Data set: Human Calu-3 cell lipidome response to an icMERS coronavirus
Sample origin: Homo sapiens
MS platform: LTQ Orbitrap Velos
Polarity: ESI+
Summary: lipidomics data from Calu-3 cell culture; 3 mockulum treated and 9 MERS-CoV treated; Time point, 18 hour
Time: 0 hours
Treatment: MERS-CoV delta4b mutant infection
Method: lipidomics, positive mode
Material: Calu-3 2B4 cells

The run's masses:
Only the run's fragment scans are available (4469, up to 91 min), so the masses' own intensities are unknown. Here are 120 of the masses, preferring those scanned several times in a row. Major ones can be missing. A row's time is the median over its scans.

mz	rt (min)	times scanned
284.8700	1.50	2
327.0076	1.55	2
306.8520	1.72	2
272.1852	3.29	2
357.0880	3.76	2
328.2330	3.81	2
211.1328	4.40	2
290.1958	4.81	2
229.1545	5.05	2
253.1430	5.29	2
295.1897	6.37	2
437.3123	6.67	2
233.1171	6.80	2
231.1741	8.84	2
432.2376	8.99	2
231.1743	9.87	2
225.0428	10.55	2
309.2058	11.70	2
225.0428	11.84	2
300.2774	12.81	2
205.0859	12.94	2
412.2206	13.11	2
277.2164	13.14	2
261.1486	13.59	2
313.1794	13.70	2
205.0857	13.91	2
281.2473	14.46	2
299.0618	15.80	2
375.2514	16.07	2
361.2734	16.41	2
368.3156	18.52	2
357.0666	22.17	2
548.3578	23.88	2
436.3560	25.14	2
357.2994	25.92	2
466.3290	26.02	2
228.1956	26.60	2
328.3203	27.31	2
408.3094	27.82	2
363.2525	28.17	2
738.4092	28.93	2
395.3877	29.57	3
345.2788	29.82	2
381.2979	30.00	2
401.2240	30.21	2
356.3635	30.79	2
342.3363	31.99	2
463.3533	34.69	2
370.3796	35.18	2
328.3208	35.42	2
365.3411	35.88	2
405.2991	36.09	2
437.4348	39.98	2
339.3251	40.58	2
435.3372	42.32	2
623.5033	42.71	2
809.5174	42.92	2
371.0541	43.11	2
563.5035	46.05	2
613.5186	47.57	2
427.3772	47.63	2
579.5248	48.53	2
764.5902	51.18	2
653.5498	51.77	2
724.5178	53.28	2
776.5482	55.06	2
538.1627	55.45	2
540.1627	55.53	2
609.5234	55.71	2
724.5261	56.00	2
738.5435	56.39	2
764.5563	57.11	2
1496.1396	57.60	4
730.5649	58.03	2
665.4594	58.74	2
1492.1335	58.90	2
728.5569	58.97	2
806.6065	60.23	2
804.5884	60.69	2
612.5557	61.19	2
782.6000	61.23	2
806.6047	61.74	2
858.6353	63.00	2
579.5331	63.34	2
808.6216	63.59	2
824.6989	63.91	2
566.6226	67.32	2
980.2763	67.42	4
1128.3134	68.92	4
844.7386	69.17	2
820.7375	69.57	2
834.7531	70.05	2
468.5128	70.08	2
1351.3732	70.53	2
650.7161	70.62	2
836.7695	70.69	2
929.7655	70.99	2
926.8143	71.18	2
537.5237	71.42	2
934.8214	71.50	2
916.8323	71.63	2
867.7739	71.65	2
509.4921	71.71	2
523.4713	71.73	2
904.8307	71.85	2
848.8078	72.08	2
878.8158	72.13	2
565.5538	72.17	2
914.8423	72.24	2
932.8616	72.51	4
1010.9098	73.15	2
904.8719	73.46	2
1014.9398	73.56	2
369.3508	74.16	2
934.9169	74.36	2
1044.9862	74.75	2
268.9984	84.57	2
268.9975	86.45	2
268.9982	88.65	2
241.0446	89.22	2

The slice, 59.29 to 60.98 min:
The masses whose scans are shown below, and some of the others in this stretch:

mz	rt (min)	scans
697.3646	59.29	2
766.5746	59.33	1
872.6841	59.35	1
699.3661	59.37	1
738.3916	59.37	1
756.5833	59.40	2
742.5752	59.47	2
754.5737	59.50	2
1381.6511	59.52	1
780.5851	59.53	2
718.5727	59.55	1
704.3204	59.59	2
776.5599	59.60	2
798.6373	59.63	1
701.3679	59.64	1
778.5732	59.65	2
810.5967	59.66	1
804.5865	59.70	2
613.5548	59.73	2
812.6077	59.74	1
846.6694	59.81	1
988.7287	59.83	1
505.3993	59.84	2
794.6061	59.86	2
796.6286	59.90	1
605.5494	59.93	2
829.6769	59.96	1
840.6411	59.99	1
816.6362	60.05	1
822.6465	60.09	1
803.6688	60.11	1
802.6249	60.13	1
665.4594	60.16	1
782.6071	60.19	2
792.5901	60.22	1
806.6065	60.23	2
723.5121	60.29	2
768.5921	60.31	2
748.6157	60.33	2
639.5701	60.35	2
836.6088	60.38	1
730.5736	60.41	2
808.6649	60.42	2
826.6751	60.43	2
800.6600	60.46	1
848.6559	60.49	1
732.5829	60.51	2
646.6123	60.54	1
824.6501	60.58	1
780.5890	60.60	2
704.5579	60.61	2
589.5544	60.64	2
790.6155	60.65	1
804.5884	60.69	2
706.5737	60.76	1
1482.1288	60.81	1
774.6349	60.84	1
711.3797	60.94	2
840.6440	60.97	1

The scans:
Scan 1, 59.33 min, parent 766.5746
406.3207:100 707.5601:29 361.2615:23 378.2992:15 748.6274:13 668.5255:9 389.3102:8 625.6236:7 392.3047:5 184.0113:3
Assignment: Ion formula probably C44H81NO7P+. A better scan would help confirm this. (p = 0.79).
Peaks: 707.5601: C42H78NO5P+• | 378.2992: C23H40NO3+ | 361.2615: C22H35NO3+•

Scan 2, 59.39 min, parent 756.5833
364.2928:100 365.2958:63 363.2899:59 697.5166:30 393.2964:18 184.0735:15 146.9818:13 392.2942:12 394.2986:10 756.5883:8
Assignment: No confident formula. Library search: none.

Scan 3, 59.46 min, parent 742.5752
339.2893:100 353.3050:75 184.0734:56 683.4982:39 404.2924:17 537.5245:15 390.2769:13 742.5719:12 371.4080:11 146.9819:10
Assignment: Ion formula probably C42H81NO7P+.
Peaks: 742.5719: C42H81NO7P+ precursor | 683.4982: C39H72O7P+ loss of C3H9N | 537.5245: C35H69O3+ | 404.2924: C21H43NO4P+ | 390.2769: C20H41NO4P+ | 353.3050: C22H41O3+ | 339.2893: C21H39O3+ | 184.0734: C5H15NO4P+

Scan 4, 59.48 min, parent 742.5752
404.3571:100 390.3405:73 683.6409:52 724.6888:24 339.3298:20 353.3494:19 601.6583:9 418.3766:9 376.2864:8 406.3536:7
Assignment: Ion formula probably C42H81NO7P+. (p = 0.69) Likely class: Glycerophospholipids. A better scan would help confirm this.

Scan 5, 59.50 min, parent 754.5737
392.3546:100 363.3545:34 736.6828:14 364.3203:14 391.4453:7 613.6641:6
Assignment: The ion is C43H81NO7P+. A better scan would help confirm this.

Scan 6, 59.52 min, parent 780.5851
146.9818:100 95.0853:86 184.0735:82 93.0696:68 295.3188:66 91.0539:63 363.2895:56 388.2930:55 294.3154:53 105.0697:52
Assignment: Small ions: 105.0697 C8H9+, 95.0853 C7H11+, 93.0696 C7H9+, 91.0539 C7H7+. Commonly read as 91.0539 (benzyl or tropylium), though other structures fit. No confident formula. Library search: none.

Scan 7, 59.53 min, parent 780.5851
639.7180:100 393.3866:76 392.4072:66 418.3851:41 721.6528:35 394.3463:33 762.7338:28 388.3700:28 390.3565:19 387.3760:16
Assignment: Ion formula probably C45H83NO7P+. A better scan would help confirm this. Much of the strong signal is not assigned to this ion.

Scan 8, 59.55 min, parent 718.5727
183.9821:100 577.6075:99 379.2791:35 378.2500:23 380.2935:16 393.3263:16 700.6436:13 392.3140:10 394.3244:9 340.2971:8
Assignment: Ion formula probably C40H81NO7P+. A better scan would help confirm this.

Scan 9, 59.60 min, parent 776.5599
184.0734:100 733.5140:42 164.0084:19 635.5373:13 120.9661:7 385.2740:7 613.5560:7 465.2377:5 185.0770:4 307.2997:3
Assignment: Ion formula probably C45H79NO7P+. A better scan would help confirm this. (p = 0.70).
Peaks: 733.5140: C43H74O7P+ loss of C2H5N | 613.5560: C41H73O3+ loss of C4H6NO4P | 465.2377: C25H38O6P+ | 385.2740: C25H37O3+ | 184.0734: C5H15NO4P+

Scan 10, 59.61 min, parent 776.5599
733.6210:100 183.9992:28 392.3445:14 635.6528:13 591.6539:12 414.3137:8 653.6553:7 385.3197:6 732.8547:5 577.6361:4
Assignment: Ion formula probably C45H79NO7P+. A better scan would help confirm this. Much of the strong signal is not assigned to this ion.

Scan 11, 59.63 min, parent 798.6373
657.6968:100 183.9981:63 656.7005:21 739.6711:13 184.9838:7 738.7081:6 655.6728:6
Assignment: Ion formula probably C46H89NO7P+. A better scan would help confirm this. Much of the strong signal is not assigned to this ion.

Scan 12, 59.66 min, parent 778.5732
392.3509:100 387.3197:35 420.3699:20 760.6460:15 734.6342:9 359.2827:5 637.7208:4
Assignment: Tentatively the lipid PE 40:4 (C45H82NO8P, [M+H-H2O]+). A better scan would help confirm this. (p = 0.66).
Peaks: 392.3509: C25H46NO2+

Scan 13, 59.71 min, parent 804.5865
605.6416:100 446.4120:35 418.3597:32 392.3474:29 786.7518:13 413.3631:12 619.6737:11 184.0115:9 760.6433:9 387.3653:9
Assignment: The ion is C47H83NO7P+. A better scan would help confirm this.

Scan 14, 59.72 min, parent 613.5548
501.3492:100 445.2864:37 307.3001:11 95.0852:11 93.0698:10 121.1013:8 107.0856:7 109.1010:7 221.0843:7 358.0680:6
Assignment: Small ions: 121.1013 C9H13+, 109.1010 C8H13+, 107.0856 C8H11+, 95.0852 C7H11+, 93.0698 C7H9+. No confident formula. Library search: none.

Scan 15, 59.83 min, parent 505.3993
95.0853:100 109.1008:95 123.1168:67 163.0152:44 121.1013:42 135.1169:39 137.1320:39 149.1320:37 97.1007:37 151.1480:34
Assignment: Ion formula probably C30H53N2O4+. A better scan would help confirm this. (p = 0.73).
Peaks: 151.1480: C11H19+ | 149.1320: C11H17+ | 137.1320: C10H17+ | 135.1169: C10H15+ | 123.1168: C9H15+ | 121.1013: C9H13+ | 109.1008: C8H13+ | 97.1007: C7H13+ | 95.0853: C7H11+

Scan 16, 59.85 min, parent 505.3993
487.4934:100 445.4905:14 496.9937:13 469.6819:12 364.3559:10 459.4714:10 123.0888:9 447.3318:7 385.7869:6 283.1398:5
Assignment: Ion formula probably C30H53N2O4+. A better scan would help confirm this.

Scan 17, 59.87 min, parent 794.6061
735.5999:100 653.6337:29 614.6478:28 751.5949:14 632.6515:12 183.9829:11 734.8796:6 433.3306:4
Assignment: The ion is C46H85NO7P+. A better scan would help confirm this.

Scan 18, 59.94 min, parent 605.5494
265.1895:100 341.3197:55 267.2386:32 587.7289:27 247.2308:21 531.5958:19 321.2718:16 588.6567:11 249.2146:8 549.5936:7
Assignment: The ion is C39H73O4+. A better scan would help confirm this. Much of the strong signal is not assigned to this ion.

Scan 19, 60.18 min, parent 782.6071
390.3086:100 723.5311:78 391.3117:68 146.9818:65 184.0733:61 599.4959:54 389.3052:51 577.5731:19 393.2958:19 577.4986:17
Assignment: Ion formula probably C45H85NO7P+. A better scan would help confirm this. (p = 0.69).
Peaks: 723.5311: C42H76O7P+ loss of C3H9N | 389.3052: C25H41O3+ | 184.0733: C5H15NO4P+

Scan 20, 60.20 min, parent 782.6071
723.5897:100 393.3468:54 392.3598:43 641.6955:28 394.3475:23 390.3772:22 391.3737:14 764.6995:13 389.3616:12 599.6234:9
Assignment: Ion formula probably C45H85NO7P+. A better scan would help confirm this.

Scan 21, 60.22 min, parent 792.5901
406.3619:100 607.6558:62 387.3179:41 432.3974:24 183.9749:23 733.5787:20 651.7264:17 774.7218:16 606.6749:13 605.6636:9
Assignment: Ion formula probably C46H83NO7P+.

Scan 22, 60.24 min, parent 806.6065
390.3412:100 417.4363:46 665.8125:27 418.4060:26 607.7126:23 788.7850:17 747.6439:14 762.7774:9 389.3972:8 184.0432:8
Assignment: Ion formula probably C47H85NO7P+. A better scan would help confirm this.

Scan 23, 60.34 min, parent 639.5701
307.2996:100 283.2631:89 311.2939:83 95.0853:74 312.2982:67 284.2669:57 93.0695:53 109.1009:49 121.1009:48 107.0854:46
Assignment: Ion formula probably C43H75O3+.
Peaks: 311.2939: C20H39O2+ | 307.2996: C21H39O+ | 283.2631: C18H35O2+ | 121.1009: C9H13+ | 109.1009: C8H13+ | 107.0854: C8H11+ | 95.0853: C7H11+ | 93.0695: C7H9+

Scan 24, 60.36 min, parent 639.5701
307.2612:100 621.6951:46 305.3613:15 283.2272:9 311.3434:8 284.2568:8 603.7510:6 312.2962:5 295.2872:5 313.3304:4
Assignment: Ion formula probably C43H75O3+. A better scan would help confirm this.

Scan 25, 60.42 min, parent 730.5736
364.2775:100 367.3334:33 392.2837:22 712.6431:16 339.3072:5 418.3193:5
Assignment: Ion formula probably C41H81NO7P+. (p = 0.63)

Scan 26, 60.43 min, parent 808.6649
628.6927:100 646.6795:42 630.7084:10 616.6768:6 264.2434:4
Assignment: The ion is C48H90NO8+. A better scan would help confirm this.

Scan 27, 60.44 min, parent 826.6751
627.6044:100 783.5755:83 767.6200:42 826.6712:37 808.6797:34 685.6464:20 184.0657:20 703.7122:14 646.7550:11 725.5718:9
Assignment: Ion formula probably C48H92NO9+. A better scan would help confirm this.

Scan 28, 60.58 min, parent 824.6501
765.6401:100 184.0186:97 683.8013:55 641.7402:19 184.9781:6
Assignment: Ion formula probably C48H91NO7P+. A better scan would help confirm this.

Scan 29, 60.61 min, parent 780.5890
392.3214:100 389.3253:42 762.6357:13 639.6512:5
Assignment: Ion formula probably C45H83NO7P+. (p = 0.86) Likely class: Glycerophospholipids.

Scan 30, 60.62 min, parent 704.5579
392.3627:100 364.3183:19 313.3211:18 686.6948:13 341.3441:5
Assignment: The ion is C39H79NO7P+. A better scan would help confirm this.

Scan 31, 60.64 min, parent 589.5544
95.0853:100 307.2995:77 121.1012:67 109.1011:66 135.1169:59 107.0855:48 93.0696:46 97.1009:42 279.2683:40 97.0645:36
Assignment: Ion C39H73O3+, likely [M+H]+ of C39H72O3; structure open. (p = 0.90).
Peaks: 307.2995: C21H39O+ | 279.2683: C19H35O+ | 135.1169: C10H15+ | 121.1012: C9H13+ | 109.1011: C8H13+ | 107.0855: C8H11+ | 97.1009: C7H13+ | 97.0645: C6H9O+ | 95.0853: C7H11+ | 93.0696: C7H9+

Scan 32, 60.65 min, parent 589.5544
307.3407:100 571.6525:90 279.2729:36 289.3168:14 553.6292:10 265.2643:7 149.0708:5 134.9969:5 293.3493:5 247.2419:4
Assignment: The ion is C39H73O3+. A better scan would help confirm this. Much of the strong signal is not assigned to this ion.

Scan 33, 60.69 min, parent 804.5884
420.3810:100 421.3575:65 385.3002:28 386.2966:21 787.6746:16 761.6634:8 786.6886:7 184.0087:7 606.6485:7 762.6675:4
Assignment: The ion is C47H83NO7P+. A better scan would help confirm this.

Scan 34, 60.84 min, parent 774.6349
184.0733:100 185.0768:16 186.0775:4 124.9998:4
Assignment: [M+H]+ of PC O-36:1, C44H88NO7P (rule-based lipid annotation). Sum composition; the individual chains are not resolved.
Peaks: 184.0733: C5H15NO4P+ | 124.9998: C2H6O4P+

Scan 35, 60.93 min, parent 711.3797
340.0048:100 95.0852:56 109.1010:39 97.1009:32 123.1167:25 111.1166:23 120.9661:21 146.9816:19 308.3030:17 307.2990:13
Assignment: Small ions: 123.1167 C9H15+, 111.1166 C8H15+, 109.1010 C8H13+, 97.1009 C7H13+, 95.0852 C7H11+. No confident formula. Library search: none.

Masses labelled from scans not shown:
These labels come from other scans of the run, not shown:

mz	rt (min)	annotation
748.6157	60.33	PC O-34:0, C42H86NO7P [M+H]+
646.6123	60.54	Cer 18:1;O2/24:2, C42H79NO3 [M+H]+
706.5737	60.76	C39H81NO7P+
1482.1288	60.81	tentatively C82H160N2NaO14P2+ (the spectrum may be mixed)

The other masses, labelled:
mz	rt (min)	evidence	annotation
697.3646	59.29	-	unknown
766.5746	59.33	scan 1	tentatively C44H81NO7P+
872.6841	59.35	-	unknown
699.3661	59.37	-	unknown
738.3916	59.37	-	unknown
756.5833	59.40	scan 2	unknown
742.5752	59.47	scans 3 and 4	tentatively C42H81NO7P+
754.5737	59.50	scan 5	probably C43H81NO7P+
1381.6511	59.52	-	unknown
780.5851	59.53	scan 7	tentatively C45H83NO7P+ (the spectrum may be mixed)
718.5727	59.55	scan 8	tentatively C40H81NO7P+
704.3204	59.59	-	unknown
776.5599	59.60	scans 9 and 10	tentatively C45H79NO7P+
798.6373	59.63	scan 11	tentatively C46H89NO7P+ (the spectrum may be mixed)
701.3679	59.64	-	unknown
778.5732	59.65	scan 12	tentatively PE 40:4, C45H82NO8P [M+H-H2O]+
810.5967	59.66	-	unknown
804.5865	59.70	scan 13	probably C47H83NO7P+
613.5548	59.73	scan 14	unknown
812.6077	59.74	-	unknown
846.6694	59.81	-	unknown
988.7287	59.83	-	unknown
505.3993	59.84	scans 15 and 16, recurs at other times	tentatively C30H53N2O4+ (perhaps background, or a peak's tail)
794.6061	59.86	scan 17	probably C46H85NO7P+
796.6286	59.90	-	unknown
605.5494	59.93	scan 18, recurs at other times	probably C39H73O4+ (the spectrum may be mixed) (perhaps background, or a peak's tail)
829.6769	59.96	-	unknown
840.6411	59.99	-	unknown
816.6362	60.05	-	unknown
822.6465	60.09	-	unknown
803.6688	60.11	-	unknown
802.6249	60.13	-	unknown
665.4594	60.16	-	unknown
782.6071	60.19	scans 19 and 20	tentatively C45H85NO7P+
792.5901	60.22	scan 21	tentatively C46H83NO7P+
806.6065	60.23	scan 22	tentatively C47H85NO7P+
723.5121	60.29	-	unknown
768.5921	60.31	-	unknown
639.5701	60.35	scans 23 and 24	tentatively C43H75O3+
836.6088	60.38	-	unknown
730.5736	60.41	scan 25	tentatively C41H81NO7P+
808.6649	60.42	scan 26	probably C48H90NO8+
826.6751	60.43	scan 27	tentatively C48H92NO9+
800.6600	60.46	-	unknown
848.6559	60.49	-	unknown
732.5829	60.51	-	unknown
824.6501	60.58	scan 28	tentatively C48H91NO7P+
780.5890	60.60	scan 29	tentatively C45H83NO7P+
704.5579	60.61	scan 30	probably C39H79NO7P+
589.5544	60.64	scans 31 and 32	probably C39H72O3 [M+H]+
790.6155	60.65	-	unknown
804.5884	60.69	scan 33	probably C47H83NO7P+
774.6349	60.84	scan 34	PC O-36:1, C44H88NO7P [M+H]+
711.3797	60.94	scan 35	unknown
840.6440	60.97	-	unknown